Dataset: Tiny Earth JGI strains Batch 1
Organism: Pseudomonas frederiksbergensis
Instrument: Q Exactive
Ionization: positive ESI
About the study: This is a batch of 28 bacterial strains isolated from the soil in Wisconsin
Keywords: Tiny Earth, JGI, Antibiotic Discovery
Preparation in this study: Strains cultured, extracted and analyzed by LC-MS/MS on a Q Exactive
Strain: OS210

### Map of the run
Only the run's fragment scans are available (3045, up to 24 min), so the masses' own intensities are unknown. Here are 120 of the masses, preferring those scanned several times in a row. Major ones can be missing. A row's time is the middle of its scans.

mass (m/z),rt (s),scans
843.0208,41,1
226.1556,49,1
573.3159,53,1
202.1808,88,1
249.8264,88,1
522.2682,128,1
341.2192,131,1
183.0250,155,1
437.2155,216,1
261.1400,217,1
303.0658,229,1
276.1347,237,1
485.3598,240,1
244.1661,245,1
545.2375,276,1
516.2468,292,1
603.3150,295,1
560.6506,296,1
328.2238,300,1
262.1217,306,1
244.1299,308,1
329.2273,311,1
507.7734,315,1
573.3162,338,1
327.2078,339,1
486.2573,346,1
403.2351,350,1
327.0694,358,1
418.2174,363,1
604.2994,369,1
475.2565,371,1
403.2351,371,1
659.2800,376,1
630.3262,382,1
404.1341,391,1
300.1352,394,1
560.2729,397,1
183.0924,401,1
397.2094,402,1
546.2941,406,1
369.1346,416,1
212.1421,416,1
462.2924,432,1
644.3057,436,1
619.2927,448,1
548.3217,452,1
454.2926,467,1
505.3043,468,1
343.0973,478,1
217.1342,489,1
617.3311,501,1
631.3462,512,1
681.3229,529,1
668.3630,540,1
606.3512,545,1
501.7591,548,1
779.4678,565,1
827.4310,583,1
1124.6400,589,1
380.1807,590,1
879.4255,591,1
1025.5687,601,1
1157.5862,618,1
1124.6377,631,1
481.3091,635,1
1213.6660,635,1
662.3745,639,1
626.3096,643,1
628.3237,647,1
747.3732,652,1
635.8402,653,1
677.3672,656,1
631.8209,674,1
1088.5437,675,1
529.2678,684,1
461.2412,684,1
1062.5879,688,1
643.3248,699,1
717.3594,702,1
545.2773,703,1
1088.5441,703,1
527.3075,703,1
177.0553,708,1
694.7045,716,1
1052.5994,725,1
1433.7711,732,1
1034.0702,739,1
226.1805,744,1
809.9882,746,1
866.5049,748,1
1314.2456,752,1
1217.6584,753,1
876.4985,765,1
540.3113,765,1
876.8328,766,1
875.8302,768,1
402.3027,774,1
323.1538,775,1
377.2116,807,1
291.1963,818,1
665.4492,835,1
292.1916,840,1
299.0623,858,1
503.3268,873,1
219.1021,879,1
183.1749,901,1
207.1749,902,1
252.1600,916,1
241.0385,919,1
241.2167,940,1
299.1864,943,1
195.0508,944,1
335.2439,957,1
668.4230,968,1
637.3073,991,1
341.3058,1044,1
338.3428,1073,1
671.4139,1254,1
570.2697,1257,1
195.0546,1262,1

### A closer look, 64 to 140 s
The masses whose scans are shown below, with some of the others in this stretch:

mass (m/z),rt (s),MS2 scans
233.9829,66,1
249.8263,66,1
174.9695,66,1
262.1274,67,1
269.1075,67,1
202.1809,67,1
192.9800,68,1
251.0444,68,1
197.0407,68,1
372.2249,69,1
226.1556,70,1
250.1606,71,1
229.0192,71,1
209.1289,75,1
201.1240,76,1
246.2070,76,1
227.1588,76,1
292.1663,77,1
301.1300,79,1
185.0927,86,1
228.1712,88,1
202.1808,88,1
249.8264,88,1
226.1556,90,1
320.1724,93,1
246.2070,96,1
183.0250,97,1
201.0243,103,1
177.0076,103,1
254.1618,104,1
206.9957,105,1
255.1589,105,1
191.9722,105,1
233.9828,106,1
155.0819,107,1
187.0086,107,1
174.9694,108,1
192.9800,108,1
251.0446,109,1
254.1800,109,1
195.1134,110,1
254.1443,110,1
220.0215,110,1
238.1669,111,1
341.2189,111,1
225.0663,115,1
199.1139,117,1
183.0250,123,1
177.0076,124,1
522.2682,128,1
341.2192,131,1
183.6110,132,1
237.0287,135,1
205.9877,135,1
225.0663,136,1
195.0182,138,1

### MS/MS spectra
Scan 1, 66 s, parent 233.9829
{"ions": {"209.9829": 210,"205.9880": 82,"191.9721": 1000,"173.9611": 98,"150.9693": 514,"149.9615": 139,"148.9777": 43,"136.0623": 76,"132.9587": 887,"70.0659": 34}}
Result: Likely inorganic or metal-containing ion.

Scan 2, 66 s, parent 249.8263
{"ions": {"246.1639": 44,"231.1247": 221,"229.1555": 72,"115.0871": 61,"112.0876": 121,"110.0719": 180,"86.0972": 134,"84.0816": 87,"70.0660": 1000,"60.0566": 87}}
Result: No annotation.

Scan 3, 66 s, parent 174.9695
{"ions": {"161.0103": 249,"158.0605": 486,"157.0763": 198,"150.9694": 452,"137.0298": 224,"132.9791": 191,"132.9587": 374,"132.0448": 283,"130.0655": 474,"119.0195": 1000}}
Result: Likely inorganic or metal-containing ion. A better scan would help confirm this.

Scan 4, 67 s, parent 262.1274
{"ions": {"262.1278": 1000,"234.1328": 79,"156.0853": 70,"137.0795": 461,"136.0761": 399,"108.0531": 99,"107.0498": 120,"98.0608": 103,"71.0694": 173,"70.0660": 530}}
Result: [M+H]+ of C14H16N2O3: cyclo(tyrosyl-prolyl), O=C1NC(Cc2ccc(O)cc2)C(=O)N2CCCC12, or an isomer much like it. Class: Carboxylic acids and derivatives. What was isolated is the M+1 isotope of that ion.

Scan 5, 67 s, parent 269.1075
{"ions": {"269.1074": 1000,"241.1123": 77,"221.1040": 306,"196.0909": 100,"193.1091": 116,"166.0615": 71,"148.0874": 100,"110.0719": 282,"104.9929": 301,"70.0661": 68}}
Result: [M+H-H2O]+ of C11H18N4O3S; a weak lead is methionylhistidine, CSCCC(N)C(=O)NC(Cc1cnc[nH]1)C(=O)O or something close to it. Class: Carboxylic acids and derivatives.
Peak formulas, by exact mass:
  70.0661 = C4H8N+
  110.0719 = C5H8N3+
  148.0874 = C8H10N3+
  166.0615 = C7H8N3O2+
  193.1091 = C9H13N4O+
  196.0909 = C9H14N3S+
  221.1040 = C10H13N4O2+
  241.1123 = C10H17N4OS+
  269.1074 = C11H17N4O2S+ (precursor)
Possible structures (probability):
  methionylhistidine, CSCCC(N)C(=O)NC(Cc1cnc[nH]1)C(=O)O as [M+H-H2O]+ 0.34
  Histidylmethionine, CSCCC(NC(=O)C(N)Cc1c[nH]cn1)C(=O)O as [M+H-H2O]+ 0.08
  CSCCC1NC(=O)C(Cc2cnc[nH]2)NC1=O as [M+H]+ (in silico) 0.05
  something else 0.53

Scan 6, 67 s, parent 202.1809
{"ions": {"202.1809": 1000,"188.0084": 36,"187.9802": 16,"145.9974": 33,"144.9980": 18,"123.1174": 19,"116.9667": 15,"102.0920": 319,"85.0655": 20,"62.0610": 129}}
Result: [M+H]+ of C11H23NO2; a weak lead is 4-Hydroxy-1-(2-hydroxyethyl)-2,2,6,6-tetramethylpiperidine, CC1(C)CC(O)CC(C)(C)N1CCO or something close to it.
Peak formulas, by exact mass:
  62.0610 = C2H8NO+
  85.0655 = C5H9O+
  102.0920 = C5H12NO+
  123.1174 = C9H15+
  202.1809 = C11H24NO2+ (precursor)
Possible structures for C11H23NO2 [M+H]+ (probability):
  4-Hydroxy-1-(2-hydroxyethyl)-2,2,6,6-tetramethylpiperidine, CC1(C)CC(O)CC(C)(C)N1CCO 0.49
  1-(2-hydroxyethyl)-2,2,5,5-tetramethylpiperidin-4-ol, CC1(C)CN(CCO)C(C)(C)CC1O 0.10
  1-hydroxy-2,2,6-trimethyl-6-propylpiperidin-4-ol, CCCC1(C)CC(O)CC(C)(C)N1O 0.06
  1-(2-hydroxyethyl)-2,2,5,6-tetramethylpiperidin-4-ol, CC1C(O)CC(C)(C)N(CCO)C1C 0.04
  something else 0.31

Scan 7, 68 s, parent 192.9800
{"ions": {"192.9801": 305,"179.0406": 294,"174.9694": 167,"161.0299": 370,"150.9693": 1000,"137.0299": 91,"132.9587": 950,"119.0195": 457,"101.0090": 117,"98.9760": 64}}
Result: Probably not a sample metabolite as such: iron adduct ion, FeC4H9O5+.

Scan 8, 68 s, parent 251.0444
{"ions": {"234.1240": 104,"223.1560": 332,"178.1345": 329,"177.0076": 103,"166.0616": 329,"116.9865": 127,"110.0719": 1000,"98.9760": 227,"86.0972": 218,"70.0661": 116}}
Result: Small ions: 110.0719 C5H8N3+, 86.0972 C5H12N+.

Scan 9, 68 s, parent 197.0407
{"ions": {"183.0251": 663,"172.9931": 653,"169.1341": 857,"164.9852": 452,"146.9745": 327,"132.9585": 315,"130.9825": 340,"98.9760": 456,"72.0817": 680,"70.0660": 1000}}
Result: Likely inorganic or metal-containing ion. A better scan would help confirm this.

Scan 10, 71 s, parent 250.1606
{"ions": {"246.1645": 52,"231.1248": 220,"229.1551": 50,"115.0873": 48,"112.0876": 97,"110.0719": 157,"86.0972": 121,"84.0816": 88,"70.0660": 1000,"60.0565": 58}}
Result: Small ions: 86.0972 C5H12N+.

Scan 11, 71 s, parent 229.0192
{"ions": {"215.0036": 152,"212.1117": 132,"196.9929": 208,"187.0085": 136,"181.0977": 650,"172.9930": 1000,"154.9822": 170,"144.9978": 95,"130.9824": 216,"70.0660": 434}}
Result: Mass differences fit CH4O to 196.9929, C2H2O to 187.0085.

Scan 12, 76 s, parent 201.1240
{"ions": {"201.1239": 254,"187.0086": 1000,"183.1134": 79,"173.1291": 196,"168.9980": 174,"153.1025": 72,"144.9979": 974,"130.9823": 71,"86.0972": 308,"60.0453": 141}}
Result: Best ion formula, uncertain: C9H17N2O3+. This spectrum alone may not be enough to confirm it. Much of the strong signal is not assigned to this ion.

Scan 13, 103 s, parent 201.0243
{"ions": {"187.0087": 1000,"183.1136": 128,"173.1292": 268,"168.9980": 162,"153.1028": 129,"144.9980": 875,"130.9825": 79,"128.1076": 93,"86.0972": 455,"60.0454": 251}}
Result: Mass differences fit CH4O to 168.9980.

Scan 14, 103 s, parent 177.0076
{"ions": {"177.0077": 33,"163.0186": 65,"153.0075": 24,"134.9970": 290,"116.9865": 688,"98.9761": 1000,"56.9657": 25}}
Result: Probably not a sample metabolite as such: calcium adduct ion, CaC4H9O5+.

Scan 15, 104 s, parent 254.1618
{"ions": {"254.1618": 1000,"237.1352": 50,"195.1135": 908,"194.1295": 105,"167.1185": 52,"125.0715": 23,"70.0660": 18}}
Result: [M+H]+ of C11H19N5O2; a weak lead is Verpacamide A, NC(N)=NCCCC1NC(=O)C2CCCN2C1=O or something close to it.
Peak formulas, by exact mass:
  167.1185 = C9H15N2O+
  194.1295 = C10H16N3O+
  195.1135 = C10H15N2O2+
  237.1352 = C11H17N4O2+
  254.1618 = C11H20N5O2+ (precursor)

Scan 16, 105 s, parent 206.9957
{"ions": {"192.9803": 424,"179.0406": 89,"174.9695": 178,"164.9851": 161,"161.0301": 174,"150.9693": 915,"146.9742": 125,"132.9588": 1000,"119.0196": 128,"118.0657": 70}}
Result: Mass differences fit CH4O to 174.9695, C2H2O to 164.9851, C2H4O2 to 146.9742.

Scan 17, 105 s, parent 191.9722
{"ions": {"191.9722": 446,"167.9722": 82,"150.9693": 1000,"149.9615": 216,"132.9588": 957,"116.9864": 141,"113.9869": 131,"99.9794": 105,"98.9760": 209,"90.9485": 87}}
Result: Likely inorganic or metal-containing ion.

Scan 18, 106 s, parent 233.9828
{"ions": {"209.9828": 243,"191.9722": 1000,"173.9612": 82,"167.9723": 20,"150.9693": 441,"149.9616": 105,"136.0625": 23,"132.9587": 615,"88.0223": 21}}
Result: Likely inorganic or metal-containing ion.

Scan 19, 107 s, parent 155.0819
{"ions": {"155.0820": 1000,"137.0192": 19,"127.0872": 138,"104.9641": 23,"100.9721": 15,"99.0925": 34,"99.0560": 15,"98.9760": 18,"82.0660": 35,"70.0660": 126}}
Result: Likely Cyclo-prolylglycine, O=C1NCC(=O)N2CCCC12 or a close isomer (C7H10N2O2, [M+H]+).
Peak formulas, by exact mass:
  70.0660 = C4H8N+
  82.0660 = C5H8N+
  99.0560 = C4H7N2O+
  99.0925 = C5H11N2+
  127.0872 = C6H11N2O+
  155.0820 = C7H11N2O2+ (precursor)

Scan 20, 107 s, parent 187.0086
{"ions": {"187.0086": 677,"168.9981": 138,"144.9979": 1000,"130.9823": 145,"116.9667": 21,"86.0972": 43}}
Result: Likely inorganic or metal-containing ion. A better scan would help confirm this.

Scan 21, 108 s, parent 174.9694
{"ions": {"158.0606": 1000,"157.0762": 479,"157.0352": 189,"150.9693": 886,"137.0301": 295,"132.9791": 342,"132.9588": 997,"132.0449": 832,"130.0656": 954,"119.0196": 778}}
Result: Likely inorganic or metal-containing ion. A better scan would help confirm this.

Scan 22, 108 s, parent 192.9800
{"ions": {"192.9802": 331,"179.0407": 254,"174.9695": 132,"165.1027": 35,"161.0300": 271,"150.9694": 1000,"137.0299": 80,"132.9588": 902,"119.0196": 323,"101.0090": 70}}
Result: Probably not a sample metabolite as such: iron adduct ion, FeC4H9O5+.

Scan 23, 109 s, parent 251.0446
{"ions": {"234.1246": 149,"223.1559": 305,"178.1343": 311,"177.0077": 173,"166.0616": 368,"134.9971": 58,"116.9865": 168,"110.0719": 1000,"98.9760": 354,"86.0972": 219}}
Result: Small ions: 110.0719 C5H8N3+, 86.0972 C5H12N+.

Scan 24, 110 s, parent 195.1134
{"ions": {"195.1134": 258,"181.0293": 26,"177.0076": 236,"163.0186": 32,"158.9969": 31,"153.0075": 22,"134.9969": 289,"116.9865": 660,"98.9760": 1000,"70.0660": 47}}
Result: Best ion formula, uncertain: C10H15N2O2+. Much of the strong signal is not assigned to this ion.

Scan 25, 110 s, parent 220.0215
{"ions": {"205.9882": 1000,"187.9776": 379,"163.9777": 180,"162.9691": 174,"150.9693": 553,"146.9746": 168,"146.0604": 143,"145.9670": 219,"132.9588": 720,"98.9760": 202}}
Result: Likely inorganic or metal-containing ion.

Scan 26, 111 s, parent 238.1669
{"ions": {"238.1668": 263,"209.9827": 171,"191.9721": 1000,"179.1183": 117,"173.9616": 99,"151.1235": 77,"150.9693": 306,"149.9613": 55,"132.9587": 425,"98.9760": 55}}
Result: Best ion formula, uncertain: C11H20N5O+. This spectrum alone may not be enough to confirm it. Much of the strong signal is not assigned to this ion.

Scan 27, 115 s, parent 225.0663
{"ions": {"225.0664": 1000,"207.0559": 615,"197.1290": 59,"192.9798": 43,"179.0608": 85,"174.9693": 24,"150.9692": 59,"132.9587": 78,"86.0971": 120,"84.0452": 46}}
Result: Tentatively phenazine-1-carboxylic acid, O=C(O)c1cccc2nc3ccccc3nc12 (C13H8N2O2, [M+H]+).
Peak formulas, by exact mass:
  179.0608 = C12H7N2+
  207.0559 = C13H7N2O+
  225.0664 = C13H9N2O2+ (precursor)
Possible structures for C13H8N2O2 [M+H]+ (probability):
  phenazine-1-carboxylic acid, O=C(O)c1cccc2nc3ccccc3nc12 0.57
  something else 0.43

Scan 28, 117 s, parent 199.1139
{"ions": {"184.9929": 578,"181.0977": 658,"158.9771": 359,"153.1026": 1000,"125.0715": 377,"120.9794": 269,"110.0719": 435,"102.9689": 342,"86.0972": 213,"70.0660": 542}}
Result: No confident match or formula.

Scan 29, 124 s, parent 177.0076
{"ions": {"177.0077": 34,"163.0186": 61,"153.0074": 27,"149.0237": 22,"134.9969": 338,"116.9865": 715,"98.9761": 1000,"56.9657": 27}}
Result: Probably not a sample metabolite as such: calcium adduct ion, CaC4H9O5+.

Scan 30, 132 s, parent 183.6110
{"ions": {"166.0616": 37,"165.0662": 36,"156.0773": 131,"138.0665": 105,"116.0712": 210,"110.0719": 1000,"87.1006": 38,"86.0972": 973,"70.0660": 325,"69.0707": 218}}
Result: No annotation.

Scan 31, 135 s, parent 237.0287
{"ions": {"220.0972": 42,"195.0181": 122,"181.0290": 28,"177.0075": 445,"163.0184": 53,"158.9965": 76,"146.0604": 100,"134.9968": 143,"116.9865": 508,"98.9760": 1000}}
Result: Probably not a sample metabolite as such: calcium adduct ion, CaC7H12NO4Na+.

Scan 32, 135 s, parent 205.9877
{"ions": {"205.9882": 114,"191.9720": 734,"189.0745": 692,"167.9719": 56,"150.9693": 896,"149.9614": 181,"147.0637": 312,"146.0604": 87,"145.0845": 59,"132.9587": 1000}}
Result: Probably not a sample metabolite as such: iron adduct ion, FeC5H10O5+.

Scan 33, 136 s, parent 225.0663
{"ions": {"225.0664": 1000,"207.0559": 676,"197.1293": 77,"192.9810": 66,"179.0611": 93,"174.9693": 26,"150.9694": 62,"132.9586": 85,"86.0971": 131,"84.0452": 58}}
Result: Tentatively phenazine-1-carboxylic acid, O=C(O)c1cccc2nc3ccccc3nc12 (C13H8N2O2, [M+H]+).
Peak formulas, by exact mass:
  179.0611 = C12H7N2+
  207.0559 = C13H7N2O+
  225.0664 = C13H9N2O2+ (precursor)
Possible structures for C13H8N2O2 [M+H]+ (probability):
  phenazine-1-carboxylic acid, O=C(O)c1cccc2nc3ccccc3nc12 0.57
  something else 0.43

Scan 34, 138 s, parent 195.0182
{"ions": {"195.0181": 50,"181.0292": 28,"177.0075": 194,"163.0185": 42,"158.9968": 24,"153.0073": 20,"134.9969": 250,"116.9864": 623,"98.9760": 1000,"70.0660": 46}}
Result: Probably not a sample metabolite as such: calcium adduct ion, CaC4H11O6+.

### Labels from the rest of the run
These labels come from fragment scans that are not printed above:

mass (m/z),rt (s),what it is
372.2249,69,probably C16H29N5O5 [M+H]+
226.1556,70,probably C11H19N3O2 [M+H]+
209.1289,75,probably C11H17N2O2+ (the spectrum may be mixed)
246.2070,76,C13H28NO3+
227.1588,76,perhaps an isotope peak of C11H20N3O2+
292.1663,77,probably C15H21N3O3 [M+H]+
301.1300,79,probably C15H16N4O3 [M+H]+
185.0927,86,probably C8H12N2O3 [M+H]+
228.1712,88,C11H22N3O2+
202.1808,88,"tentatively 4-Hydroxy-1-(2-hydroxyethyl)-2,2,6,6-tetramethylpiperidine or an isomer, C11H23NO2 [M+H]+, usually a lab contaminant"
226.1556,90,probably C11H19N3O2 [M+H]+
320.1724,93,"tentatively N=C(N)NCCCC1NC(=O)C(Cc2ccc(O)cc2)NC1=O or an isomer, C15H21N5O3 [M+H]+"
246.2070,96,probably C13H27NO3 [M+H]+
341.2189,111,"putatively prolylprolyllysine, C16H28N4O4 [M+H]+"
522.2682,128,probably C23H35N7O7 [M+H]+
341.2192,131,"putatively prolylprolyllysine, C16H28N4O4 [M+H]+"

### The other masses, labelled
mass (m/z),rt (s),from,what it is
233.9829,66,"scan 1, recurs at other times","probably an inorganic or metal-containing ion (perhaps background, or a peak's tail)"
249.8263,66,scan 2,not assigned
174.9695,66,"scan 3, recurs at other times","probably an inorganic or metal-containing ion (perhaps background, or a peak's tail)"
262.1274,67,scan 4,perhaps an isotope peak of C14H17N2O3+
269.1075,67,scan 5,"tentatively methionylhistidine or an isomer, C11H18N4O3S [M+H-H2O]+"
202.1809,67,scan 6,"tentatively 4-Hydroxy-1-(2-hydroxyethyl)-2,2,6,6-tetramethylpiperidine or an isomer, C11H23NO2 [M+H]+, usually a lab contaminant"
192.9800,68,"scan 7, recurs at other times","probably an iron adduct ion (perhaps background, or a peak's tail)"
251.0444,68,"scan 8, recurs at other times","not assigned (perhaps background, or a peak's tail)"
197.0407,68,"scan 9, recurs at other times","probably an inorganic or metal-containing ion (perhaps background, or a peak's tail)"
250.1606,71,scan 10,not assigned
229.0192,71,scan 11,not assigned
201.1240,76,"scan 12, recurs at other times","tentatively C9H17N2O3+ (the spectrum may be mixed) (perhaps background, or a peak's tail)"
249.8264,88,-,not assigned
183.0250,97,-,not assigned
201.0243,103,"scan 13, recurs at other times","not assigned (perhaps background, or a peak's tail)"
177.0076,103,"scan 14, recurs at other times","probably a calcium adduct ion (perhaps background, or a peak's tail)"
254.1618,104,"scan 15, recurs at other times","tentatively Verpacamide A or an isomer, C11H19N5O2 [M+H]+ (perhaps background, or a peak's tail)"
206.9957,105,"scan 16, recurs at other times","not assigned (perhaps background, or a peak's tail)"
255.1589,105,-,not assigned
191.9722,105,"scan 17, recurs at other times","probably an inorganic or metal-containing ion (perhaps background, or a peak's tail)"
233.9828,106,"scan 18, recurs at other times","probably an inorganic or metal-containing ion (perhaps background, or a peak's tail)"
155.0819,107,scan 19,"likely Cyclo-prolylglycine or an isomer, C7H10N2O2 [M+H]+"
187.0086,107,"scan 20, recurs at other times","probably an inorganic or metal-containing ion (perhaps background, or a peak's tail)"
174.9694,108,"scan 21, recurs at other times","probably an inorganic or metal-containing ion (perhaps background, or a peak's tail)"
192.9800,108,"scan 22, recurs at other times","probably an iron adduct ion (perhaps background, or a peak's tail)"
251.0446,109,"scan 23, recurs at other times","not assigned (perhaps background, or a peak's tail)"
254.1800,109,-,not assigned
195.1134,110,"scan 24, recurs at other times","tentatively C10H15N2O2+ (the spectrum may be mixed) (perhaps background, or a peak's tail)"
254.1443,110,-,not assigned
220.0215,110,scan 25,probably an inorganic or metal-containing ion
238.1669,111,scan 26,tentatively C11H20N5O+ (the spectrum may be mixed)
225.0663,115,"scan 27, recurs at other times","tentatively phenazine-1-carboxylic acid, C13H8N2O2 [M+H]+ (perhaps background, or a peak's tail)"
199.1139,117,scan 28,not assigned
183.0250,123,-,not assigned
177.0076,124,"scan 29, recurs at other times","probably a calcium adduct ion (perhaps background, or a peak's tail)"
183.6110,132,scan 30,not assigned
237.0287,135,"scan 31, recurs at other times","probably a calcium adduct ion (perhaps background, or a peak's tail)"
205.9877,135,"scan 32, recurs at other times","probably an iron adduct ion (perhaps background, or a peak's tail)"
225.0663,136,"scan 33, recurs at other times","tentatively phenazine-1-carboxylic acid, C13H8N2O2 [M+H]+ (perhaps background, or a peak's tail)"
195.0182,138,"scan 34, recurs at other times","probably a calcium adduct ion (perhaps background, or a peak's tail)"